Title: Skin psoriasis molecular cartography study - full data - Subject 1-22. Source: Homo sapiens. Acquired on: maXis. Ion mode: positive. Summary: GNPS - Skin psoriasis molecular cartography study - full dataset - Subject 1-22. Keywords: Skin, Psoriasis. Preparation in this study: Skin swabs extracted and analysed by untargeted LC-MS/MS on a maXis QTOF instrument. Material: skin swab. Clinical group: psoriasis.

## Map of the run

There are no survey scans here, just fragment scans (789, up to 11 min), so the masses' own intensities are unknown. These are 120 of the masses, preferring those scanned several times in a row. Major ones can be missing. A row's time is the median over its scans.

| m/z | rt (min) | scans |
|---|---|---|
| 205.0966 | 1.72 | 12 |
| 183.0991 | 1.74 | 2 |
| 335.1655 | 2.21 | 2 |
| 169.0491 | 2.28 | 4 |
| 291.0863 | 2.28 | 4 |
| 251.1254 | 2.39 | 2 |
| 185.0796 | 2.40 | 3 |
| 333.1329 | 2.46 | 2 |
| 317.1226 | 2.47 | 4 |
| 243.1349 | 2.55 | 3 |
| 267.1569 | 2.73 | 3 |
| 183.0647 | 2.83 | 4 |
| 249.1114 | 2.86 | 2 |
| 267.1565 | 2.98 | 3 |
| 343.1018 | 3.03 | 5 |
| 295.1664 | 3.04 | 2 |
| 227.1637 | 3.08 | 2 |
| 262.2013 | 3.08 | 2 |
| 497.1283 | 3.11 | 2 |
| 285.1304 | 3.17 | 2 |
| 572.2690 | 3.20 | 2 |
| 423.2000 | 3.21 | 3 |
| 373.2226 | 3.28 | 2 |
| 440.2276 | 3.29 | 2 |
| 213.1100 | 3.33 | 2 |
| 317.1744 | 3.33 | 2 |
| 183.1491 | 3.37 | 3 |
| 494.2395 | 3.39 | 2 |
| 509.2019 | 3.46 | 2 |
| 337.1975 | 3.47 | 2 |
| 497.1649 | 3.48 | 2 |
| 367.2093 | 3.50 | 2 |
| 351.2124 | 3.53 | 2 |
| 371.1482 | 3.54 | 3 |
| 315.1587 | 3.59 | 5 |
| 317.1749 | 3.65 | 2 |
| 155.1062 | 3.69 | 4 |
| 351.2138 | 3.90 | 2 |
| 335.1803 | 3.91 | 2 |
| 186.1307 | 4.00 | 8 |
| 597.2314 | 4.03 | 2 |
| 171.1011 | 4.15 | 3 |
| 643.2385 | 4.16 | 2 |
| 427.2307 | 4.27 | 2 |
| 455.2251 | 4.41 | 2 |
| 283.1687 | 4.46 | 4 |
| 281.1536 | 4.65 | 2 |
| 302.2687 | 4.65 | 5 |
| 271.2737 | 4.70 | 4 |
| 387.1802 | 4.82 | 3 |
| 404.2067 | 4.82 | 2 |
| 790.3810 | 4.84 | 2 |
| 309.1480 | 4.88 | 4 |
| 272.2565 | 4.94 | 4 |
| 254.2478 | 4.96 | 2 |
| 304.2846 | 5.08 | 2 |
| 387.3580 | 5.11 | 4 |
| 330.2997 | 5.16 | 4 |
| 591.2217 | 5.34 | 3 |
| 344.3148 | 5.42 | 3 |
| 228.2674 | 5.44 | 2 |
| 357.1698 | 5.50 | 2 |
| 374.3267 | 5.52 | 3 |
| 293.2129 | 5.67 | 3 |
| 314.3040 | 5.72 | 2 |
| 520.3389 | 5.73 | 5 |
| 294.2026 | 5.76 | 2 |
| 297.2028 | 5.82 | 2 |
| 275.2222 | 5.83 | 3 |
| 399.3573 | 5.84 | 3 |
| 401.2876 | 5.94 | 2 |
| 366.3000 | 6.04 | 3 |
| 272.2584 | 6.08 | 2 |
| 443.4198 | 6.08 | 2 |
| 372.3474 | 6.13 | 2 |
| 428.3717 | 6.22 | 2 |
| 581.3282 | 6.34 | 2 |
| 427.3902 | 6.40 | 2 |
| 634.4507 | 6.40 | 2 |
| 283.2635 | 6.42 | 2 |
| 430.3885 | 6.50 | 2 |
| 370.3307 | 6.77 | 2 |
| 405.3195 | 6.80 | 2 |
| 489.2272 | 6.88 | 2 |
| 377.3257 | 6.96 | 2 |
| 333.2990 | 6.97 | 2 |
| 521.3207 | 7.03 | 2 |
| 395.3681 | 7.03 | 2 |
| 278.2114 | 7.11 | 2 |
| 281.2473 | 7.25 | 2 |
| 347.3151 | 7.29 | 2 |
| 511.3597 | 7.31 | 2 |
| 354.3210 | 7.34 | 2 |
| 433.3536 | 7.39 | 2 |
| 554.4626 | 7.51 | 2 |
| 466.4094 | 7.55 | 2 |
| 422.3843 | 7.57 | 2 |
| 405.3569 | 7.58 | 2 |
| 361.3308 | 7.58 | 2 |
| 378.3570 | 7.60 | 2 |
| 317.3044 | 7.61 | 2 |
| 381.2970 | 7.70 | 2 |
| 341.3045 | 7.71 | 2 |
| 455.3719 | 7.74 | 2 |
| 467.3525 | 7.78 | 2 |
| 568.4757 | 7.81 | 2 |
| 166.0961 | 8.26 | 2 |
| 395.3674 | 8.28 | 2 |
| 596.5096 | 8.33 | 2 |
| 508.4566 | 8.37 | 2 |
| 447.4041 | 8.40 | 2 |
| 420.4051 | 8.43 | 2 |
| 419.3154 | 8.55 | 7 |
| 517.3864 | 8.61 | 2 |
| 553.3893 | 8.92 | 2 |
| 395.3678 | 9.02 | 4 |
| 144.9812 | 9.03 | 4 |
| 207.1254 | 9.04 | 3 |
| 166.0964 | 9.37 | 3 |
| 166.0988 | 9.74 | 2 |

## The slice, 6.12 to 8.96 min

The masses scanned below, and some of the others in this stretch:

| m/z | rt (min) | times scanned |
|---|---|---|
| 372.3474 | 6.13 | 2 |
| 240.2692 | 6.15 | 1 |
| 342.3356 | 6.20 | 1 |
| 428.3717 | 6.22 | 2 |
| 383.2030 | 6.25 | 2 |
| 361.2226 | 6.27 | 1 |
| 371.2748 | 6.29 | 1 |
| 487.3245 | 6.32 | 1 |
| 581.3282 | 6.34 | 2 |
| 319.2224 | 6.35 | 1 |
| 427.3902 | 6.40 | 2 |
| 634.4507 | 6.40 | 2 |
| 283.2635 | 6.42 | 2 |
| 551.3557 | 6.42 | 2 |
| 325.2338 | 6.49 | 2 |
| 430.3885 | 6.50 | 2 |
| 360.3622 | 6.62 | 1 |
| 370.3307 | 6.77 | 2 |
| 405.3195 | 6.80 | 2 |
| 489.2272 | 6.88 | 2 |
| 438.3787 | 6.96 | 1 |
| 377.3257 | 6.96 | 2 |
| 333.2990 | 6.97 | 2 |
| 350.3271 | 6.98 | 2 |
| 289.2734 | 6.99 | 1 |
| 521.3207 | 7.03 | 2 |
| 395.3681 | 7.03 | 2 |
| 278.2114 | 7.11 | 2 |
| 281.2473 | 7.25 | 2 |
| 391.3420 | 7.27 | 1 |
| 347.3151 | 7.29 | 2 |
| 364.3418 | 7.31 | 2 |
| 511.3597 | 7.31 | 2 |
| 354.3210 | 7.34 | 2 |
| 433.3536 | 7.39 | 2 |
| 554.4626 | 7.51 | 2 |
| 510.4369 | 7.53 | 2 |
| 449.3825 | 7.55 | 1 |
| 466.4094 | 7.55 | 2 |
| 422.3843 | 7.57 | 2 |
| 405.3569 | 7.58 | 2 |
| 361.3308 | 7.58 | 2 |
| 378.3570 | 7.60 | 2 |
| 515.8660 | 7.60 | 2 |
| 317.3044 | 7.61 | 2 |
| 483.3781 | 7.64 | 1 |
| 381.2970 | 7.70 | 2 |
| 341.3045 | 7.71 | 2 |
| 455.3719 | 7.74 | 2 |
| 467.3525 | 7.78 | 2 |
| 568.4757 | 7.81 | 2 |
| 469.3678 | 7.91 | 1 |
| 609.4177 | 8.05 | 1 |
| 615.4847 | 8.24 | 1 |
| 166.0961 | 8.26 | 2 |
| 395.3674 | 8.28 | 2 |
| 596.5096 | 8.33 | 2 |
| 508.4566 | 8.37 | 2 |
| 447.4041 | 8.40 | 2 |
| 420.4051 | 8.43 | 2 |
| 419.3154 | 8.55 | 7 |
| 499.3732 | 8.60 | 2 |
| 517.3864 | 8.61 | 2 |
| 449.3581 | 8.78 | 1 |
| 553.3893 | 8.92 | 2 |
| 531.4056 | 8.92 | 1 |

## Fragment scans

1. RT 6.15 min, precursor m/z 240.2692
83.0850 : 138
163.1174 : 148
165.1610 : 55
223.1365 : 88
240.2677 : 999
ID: The ion is C16H34N+. A better scan would help confirm this.

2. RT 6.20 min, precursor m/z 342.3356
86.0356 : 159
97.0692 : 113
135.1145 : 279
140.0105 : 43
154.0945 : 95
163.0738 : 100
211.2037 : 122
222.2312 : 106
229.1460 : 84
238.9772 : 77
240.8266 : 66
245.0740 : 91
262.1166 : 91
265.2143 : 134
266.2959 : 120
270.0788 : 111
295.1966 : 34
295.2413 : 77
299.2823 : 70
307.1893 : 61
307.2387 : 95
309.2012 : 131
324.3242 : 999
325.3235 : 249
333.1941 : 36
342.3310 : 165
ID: The ion is C21H44NO2+.
Annotated peaks:
324.3242: C21H42NO+

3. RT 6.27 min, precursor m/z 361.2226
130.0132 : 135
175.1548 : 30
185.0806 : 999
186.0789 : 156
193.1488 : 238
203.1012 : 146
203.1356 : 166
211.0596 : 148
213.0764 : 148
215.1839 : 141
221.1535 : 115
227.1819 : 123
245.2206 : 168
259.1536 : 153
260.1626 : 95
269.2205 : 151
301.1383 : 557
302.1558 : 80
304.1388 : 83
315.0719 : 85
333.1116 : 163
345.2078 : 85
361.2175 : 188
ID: [M+H]+ of C18H32O7, probably Tributyl citrate, CCCCOC(=O)CC(O)(CC(=O)OCCCC)C(=O)OCCCC. Some main peaks are unassigned, so the spectrum may be mixed.

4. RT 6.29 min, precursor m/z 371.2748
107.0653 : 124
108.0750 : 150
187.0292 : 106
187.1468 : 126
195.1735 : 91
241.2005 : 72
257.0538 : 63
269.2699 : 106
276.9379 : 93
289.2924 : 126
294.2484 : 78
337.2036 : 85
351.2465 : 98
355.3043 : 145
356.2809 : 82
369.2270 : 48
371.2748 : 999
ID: Tentative composition C19H40NaO5+. This ion alone may not settle the call.

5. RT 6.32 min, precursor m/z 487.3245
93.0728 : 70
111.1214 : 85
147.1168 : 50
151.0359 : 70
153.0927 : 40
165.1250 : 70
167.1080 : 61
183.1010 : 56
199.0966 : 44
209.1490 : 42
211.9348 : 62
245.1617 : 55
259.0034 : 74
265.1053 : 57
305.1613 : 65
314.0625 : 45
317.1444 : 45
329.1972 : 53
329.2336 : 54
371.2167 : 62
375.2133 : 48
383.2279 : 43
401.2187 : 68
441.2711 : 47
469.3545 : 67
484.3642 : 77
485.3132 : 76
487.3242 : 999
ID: Low-mass fragments fit 147.1168 C11H15+.

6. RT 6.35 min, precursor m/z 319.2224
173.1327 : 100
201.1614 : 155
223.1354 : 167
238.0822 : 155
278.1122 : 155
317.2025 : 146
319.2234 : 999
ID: Tentative composition C18H32NaO3+. This ion alone may not settle the call.

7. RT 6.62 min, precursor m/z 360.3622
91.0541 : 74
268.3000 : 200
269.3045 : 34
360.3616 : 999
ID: Cetalkonium, CCCCCCCCCCCCCCCC[N+](C)(C)Cc1ccccc1 or a close isomer (C25H46N, [M]+). Likely class: Benzene and substituted derivatives.
Annotated peaks:
91.0541: C7H7+
268.3000: C18H38N+
360.3616: C25H46N+ (precursor)

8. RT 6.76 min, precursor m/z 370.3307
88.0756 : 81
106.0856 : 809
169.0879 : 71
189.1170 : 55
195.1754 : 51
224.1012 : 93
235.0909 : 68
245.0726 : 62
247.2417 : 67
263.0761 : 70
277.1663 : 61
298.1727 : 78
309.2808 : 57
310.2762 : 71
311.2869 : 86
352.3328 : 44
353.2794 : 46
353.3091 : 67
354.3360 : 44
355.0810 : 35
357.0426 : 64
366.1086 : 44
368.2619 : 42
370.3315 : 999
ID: The ion is C22H44NO3+.
Annotated peaks:
88.0756: C4H10NO+
106.0856: C4H12NO2+
195.1754: C13H23O+
309.2808: C20H37O2+
310.2762: C19H36NO2+
370.3315: C22H44NO3+ (precursor)

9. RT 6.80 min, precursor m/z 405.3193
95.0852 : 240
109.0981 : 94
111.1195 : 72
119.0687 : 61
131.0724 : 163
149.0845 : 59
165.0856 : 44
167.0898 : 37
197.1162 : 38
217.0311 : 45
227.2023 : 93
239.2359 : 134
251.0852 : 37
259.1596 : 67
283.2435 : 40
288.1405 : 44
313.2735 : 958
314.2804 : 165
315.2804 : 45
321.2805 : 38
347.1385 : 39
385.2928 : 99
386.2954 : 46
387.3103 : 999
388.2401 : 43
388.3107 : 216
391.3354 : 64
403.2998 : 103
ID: Likely formula C22H44O6 ([M+H]+, ion C22H45O6+). Likely class: Glycerolipids.
Chance of each structure for C22H44O6 [M+H]+:
[3-(2,3-dihydroxypropoxy)-2-hydroxypropyl] hexadecanoate, CCCCCCCCCCCCCCCC(=O)OCC(O)COCC(O)CO 0.45
something else 0.55
Annotated peaks:
95.0852: C7H11+
239.2359: C16H31O+
313.2735: C19H37O3+
387.3103: C22H43O5+

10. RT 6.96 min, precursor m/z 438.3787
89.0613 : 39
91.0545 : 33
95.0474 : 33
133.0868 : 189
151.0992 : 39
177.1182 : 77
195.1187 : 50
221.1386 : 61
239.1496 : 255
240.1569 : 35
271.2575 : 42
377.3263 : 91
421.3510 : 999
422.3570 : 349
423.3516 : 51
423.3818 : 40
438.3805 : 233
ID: Likely formula C23H48O6 ([M+NH4]+, ion C23H52NO6+). Likely class: Organooxygen compounds.
Chance of each structure for C23H48O6 [M+NH4]+:
2-[2-[2-[2-(2-tridecoxyethoxy)ethoxy]ethoxy]ethoxy]ethanol, CCCCCCCCCCCCCOCCOCCOCCOCCOCCO 0.37
CCCCCCCCCCC(C)COCCOCCOCCOCCOCCO (in silico) 0.03
something else 0.60
Annotated peaks:
239.1496: C10H23O6+
377.3263: C21H45O5+
421.3510: C23H49O6+
438.3805: C23H52NO6+ (precursor)

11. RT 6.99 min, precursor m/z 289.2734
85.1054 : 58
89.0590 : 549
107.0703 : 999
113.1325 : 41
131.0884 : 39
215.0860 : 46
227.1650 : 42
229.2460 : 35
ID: Likely formula C17H36O3 ([M+H]+, ion C17H37O3+).
Chance of each structure for C17H36O3 [M+H]+:
2-(2-tridecoxyethoxy)ethanol, CCCCCCCCCCCCCOCCOCCO 0.39
2-[2-(11-methyldodecoxy)ethoxy]ethanol, CC(C)CCCCCCCCCCOCCOCCO 0.04
something else 0.57
Annotated peaks:
107.0703: C4H11O3+
113.1325: C8H17+

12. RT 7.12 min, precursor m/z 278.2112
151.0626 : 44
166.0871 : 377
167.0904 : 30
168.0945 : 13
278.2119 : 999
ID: 2-Ethylhexyl 4-(dimethylamino)benzoate, CCCCC(CC)COC(=O)c1ccc(N(C)C)cc1; C17H27NO2, [M+H]+. No standard was run. Likely class: Benzene and substituted derivatives.
Chance of each structure for C17H27NO2 [M+H]+:
2-Ethylhexyl 4-(dimethylamino)benzoate, CCCCC(CC)COC(=O)c1ccc(N(C)C)cc1 0.96
something else 0.04
Annotated peaks:
151.0626: C8H9NO2+•
166.0871: C9H12NO2+ from *OC(=O)c1ccc(N(C)C)cc1
278.2119: C17H28NO2+ (precursor)

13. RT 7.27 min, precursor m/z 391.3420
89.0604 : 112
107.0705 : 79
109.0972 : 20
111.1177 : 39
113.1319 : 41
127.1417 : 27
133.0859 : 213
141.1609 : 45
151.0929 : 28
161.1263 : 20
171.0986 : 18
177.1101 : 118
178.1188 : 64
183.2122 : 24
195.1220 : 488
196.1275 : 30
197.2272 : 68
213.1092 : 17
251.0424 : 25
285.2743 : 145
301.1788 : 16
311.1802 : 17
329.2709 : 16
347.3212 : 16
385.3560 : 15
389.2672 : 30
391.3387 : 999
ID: Likely formula C22H46O5 ([M+H]+, ion C22H47O5+). Likely class: Organooxygen compounds.
Chance of each structure for C22H46O5 [M+H]+:
2-[2-[2-(2-tetradecoxyethoxy)ethoxy]ethoxy]ethanol, CCCCCCCCCCCCCCOCCOCCOCCOCCO 0.48
something else 0.52
Annotated peaks:
107.0705: C4H11O3+
111.1177: C8H15+
113.1319: C8H17+
195.1220: C8H19O5+
197.2272: C14H29+
391.3387: C22H47O5+ (precursor)

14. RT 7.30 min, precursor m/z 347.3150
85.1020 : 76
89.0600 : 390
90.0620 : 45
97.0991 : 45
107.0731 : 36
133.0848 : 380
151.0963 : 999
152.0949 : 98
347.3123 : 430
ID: Likely 2-[2-(2-tetradecoxyethoxy)ethoxy]ethanol, CCCCCCCCCCCCCCOCCOCCOCCO or a close isomer (C20H42O4, [M+H]+). Likely class: Organooxygen compounds.
Annotated peaks:
85.1020: C6H13+
151.0963: C6H15O4+
347.3123: C20H43O4+ (precursor)

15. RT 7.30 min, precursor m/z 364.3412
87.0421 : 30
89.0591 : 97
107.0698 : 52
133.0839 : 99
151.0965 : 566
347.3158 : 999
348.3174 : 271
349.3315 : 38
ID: Appears at about the same time as scan 14, and the two masses fit one molecule, C20H42O4, as [M+H]+ there and [M+NH4]+ here. So this ion is probably C20H46NO4+.
Annotated peaks:
107.0698: C4H11O3+
151.0965: C6H15O4+
347.3158: C20H43O4+

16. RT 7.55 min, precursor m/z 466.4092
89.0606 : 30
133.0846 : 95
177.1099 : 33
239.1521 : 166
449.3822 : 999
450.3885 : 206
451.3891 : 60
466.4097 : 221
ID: The ion is C25H56NO6+. This ion alone may not settle the call.
Annotated peaks:
449.3822: C25H53O6+
466.4097: C25H56NO6+ (precursor)

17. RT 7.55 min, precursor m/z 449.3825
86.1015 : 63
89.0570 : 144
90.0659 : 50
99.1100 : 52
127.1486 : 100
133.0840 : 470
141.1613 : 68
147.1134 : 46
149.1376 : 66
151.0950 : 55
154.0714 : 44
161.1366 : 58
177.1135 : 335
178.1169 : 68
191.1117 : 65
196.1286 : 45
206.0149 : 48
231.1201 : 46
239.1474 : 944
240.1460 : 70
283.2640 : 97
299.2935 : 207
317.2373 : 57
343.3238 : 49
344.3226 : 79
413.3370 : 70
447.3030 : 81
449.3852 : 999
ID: Likely formula C25H52O6 ([M+H]+, ion C25H53O6+). Likely class: Organooxygen compounds.
Chance of each structure for C25H52O6 [M+H]+:
CCCCCCCCCCCCCCCOCCOCCOCCOCCOCCO 0.43
CCCCCCCCCCOCCOCCOCCOCCOCCOCCCCC 0.06
CCCCCCCCOCCOCCOCCOCCOCCOCCCCCCC 0.05
something else 0.46
Annotated peaks:
127.1486: C9H19+
239.1474: C10H23O6+
299.2935: C19H39O2+
449.3852: C25H53O6+ (precursor)

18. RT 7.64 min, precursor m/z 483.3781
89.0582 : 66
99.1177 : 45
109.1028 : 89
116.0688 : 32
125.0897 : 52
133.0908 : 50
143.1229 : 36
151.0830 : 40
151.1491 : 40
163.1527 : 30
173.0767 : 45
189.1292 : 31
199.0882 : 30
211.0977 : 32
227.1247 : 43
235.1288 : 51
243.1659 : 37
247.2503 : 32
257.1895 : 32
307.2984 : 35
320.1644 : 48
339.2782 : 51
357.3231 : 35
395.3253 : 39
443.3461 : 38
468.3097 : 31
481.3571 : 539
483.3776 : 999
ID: Low-mass fragments fit 151.1491 C11H19+, 99.1177 C7H15+.

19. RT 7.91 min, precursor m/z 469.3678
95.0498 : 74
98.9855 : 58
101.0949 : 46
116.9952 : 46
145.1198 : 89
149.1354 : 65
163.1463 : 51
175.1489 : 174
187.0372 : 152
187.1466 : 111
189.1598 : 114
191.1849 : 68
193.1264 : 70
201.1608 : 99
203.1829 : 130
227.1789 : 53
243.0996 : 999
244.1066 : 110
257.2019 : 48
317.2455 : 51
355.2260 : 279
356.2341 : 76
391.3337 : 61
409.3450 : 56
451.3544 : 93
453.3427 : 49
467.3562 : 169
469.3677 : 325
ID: The ion is C31H49O3+.
Annotated peaks:
95.0498: C6H7O+
101.0949: C6H13O+
175.1489: C13H19+
187.1466: C14H19+
227.1789: C17H23+
243.0996: C15H15O3+
317.2455: C21H33O2+
355.2260: C23H31O3+
391.3337: C29H43+
409.3450: C29H45O+
451.3544: C31H47O2+
469.3677: C31H49O3+ (precursor)

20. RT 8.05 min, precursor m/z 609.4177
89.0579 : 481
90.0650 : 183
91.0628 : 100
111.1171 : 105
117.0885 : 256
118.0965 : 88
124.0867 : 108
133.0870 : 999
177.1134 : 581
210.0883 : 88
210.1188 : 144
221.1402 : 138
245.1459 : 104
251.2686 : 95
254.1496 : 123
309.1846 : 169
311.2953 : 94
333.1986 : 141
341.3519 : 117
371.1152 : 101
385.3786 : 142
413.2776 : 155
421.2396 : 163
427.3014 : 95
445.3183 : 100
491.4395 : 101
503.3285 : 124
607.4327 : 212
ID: Low-mass fragments fit 118.0965 C4H12N3O+, 111.1171 C8H15+.

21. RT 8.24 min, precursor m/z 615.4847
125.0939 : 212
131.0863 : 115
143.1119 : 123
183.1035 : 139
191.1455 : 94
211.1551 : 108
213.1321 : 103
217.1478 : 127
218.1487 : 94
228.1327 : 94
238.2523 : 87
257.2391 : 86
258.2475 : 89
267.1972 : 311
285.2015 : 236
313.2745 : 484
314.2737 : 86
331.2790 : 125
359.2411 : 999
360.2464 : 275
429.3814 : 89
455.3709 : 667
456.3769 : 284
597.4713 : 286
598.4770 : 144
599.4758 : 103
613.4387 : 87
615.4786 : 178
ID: Neutral losses: H2O to 597.4713. Low-mass fragments fit 131.0863 C10H11+.

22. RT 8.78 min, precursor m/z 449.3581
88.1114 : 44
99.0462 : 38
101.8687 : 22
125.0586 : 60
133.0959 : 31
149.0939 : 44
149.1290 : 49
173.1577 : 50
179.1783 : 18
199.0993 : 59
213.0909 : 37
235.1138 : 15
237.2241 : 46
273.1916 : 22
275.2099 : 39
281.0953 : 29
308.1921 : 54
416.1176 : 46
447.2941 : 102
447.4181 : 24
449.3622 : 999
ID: Low-mass fragments fit 133.0959 C5H13N2O2+, 88.1114 C5H14N+.

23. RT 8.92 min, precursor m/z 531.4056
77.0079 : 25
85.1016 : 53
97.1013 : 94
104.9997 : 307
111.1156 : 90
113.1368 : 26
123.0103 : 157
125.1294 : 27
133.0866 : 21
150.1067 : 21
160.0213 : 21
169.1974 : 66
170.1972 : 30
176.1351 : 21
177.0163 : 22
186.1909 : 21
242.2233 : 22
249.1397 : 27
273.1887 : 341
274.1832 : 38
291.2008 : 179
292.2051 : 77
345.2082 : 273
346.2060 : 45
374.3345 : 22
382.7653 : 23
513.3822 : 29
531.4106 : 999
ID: Likely formula C30H58O5S ([M+H]+, ion C30H59O5S+). Likely class: Carboxylic acids and derivatives.
Chance of each structure for C30H58O5S [M+H]+:
CCCCCCCCCCCCOC(=O)CCSCCC(=O)OCCCCCCCCCCCCO (in silico) 0.14
Didodecyl 3,3'-sulphinylbispropionate, CCCCCCCCCCCCOC(=O)CC[S+]([O-])CCC(=O)OCCCCCCCCCCCC 0.13
CCCCCCCCCCCCOC(=O)CCSCCC(=O)OCCCCCCC(O)CCCCC 0.08
something else 0.65
Annotated peaks:
85.1016: C6H13+
97.1013: C7H13+
104.9997: C3H5O2S+
111.1156: C8H15+
123.0103: C3H7O3S+
273.1887: C15H29O2S+
291.2008: C15H31O3S+
345.2082: C18H33O4S+
531.4106: C30H59O5S+ (precursor)

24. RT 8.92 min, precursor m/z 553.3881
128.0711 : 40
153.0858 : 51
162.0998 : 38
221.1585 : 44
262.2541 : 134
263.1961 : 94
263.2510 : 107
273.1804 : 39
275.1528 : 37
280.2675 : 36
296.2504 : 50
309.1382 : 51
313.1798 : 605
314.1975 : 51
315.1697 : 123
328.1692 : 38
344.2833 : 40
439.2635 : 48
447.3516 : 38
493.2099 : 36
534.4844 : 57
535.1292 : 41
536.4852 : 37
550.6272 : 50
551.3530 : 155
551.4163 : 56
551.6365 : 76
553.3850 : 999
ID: Comes out with scan 23, and the two masses fit one molecule, C30H58O5S, as [M+H]+ there and [M+Na]+ here. From this scan alone: [M+Na]+ of C33H54O5; a weak lead is vitamin e succinate, Cc1c(C)c2c(c(C)c1OC(=O)CCC(=O)O)CCC(C)(CCCC(C)CCCC(C)CCCC(C)C)O2 or something close to it. Likely class: Prenol lipids. A better scan would help confirm this.
Annotated peaks:
263.1961: C15H28NaO2+
273.1804: C16H26NaO2+
313.1798: C20H25O3+
553.3850: C33H54NaO5+ (precursor)

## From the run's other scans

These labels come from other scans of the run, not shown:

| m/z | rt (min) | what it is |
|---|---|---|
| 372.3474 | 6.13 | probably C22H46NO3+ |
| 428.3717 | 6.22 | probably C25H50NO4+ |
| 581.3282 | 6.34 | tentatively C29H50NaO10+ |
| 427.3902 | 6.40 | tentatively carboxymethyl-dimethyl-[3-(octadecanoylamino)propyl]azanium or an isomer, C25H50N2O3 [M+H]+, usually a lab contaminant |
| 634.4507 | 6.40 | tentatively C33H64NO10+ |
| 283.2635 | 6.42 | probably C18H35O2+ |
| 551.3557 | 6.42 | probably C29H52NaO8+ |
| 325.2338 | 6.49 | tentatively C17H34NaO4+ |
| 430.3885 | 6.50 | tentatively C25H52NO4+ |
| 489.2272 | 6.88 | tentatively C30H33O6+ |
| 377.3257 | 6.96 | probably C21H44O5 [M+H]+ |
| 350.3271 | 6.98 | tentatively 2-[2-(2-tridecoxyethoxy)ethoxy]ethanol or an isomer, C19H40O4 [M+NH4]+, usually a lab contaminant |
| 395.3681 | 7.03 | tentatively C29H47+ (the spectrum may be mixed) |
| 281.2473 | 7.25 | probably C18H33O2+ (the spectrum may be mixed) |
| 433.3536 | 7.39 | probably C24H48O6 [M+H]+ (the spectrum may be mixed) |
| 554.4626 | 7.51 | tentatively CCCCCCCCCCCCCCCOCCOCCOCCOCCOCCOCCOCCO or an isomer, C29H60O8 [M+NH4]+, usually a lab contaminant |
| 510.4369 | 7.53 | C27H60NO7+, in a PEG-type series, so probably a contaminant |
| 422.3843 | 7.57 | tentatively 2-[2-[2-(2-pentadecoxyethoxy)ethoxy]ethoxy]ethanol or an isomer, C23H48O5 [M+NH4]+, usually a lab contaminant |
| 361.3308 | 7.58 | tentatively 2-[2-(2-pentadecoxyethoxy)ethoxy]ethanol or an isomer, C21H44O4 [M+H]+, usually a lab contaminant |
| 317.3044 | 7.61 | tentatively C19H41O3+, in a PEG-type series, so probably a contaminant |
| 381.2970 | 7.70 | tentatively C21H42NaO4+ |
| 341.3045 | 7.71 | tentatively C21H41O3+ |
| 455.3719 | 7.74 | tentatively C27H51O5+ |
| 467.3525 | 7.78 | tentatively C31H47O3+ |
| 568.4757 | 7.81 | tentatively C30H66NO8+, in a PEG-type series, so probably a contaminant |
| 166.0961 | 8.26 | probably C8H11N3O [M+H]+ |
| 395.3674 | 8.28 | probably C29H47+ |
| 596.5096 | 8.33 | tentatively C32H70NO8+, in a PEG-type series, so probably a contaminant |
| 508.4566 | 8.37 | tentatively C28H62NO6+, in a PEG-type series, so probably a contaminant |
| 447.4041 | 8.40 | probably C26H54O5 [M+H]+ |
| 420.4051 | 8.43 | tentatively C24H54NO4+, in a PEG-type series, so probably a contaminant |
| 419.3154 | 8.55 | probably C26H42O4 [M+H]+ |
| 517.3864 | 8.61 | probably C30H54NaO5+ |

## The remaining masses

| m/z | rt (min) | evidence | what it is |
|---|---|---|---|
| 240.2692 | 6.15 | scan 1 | probably C16H34N+ |
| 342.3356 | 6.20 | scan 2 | C21H44NO2+ |
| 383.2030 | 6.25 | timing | probably [M+Na]+ of the molecule that gives 361.2226 (likely Tributyl citrate), usually a lab contaminant |
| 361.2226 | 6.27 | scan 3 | likely Tributyl citrate, C18H32O7 [M+H]+ (the spectrum may be mixed), usually a lab contaminant |
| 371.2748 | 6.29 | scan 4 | tentatively C19H40NaO5+ |
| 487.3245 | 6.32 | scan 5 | unknown |
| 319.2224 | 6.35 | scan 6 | tentatively C18H32NaO3+ |
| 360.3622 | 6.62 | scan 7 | Cetalkonium or an isomer, C25H46N [M]+, usually a lab contaminant |
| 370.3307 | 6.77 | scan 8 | C22H44NO3+ |
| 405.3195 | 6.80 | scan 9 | probably C22H44O6 [M+H]+ |
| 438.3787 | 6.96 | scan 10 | probably C23H48O6 [M+NH4]+ |
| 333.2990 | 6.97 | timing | probably [M+H]+ of the molecule that gives 350.3271 (tentatively 2-[2-(2-tridecoxyethoxy)ethoxy]ethanol or an isomer), usually a lab contaminant |
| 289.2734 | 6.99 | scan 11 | probably C17H36O3 [M+H]+ |
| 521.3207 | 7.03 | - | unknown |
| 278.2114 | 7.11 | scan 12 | 2-Ethylhexyl 4-(dimethylamino)benzoate, C17H27NO2 [M+H]+ |
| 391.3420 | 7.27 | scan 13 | probably C22H46O5 [M+H]+ |
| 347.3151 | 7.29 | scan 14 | likely 2-[2-(2-tetradecoxyethoxy)ethoxy]ethanol or an isomer, C20H42O4 [M+H]+, usually a lab contaminant |
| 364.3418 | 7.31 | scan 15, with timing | probably [M+NH4]+ of the molecule that gives 347.3151 (likely 2-[2-(2-tetradecoxyethoxy)ethoxy]ethanol or an isomer), usually a lab contaminant |
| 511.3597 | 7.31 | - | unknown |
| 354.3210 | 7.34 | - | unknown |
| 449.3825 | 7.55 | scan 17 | probably C25H52O6 [M+H]+, in a PEG-type series, so probably a contaminant |
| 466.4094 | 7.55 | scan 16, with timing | probably [M+NH4]+ of the molecule that gives 449.3825 (C25H52O6), in a PEG-type series, so probably a contaminant |
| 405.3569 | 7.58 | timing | probably [M+H]+ of the molecule that gives 422.3843 (C23H48O5), usually a lab contaminant |
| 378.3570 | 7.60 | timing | probably [M+NH4]+ of the molecule that gives 361.3308 (tentatively 2-[2-(2-pentadecoxyethoxy)ethoxy]ethanol or an isomer), usually a lab contaminant |
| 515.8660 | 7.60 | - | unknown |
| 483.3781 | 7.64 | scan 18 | unknown |
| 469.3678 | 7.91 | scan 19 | C31H49O3+ |
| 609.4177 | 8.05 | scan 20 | unknown |
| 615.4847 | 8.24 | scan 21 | unknown |
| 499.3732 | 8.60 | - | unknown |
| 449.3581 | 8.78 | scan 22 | unknown |
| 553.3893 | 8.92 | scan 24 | tentatively vitamin e succinate or an isomer, C33H54O5 [M+Na]+ |
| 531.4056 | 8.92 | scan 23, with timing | probably C30H58O5S [M+H]+, though it may just be [M+H]+ of the molecule that gives 553.3893 (tentatively vitamin e succinate or an isomer) |

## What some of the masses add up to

- At 6.27 min, 2 masses probably come from one molecule, likely Tributyl citrate (C18H32O7), usually a lab contaminant: 361.2226 [M+H]+ and 383.2030 [M+Na]+.
- At 6.98 min, 2 masses probably come from one molecule, tentatively 2-[2-(2-tridecoxyethoxy)ethoxy]ethanol or an isomer (C19H40O4), usually a lab contaminant: 350.3271 [M+NH4]+ and 333.2990 [M+H]+.
- At 7.29 min, 2 masses probably come from one molecule, likely 2-[2-(2-tetradecoxyethoxy)ethoxy]ethanol or an isomer (C20H42O4), usually a lab contaminant: 347.3151 [M+H]+ and 364.3418 [M+NH4]+.
- At 7.55 min, 2 masses probably come from one molecule, C25H52O6, in a PEG-type series, so probably a contaminant: 449.3825 [M+H]+ and 466.4094 [M+NH4]+.
- At 7.57 min, 2 masses probably come from one molecule, tentatively 2-[2-[2-(2-pentadecoxyethoxy)ethoxy]ethoxy]ethanol or an isomer (C23H48O5), usually a lab contaminant: 422.3843 [M+NH4]+ and 405.3569 [M+H]+.
- At 7.58 min, 2 masses probably come from one molecule, tentatively 2-[2-(2-pentadecoxyethoxy)ethoxy]ethanol or an isomer (C21H44O4), usually a lab contaminant: 361.3308 [M+H]+ and 378.3570 [M+NH4]+.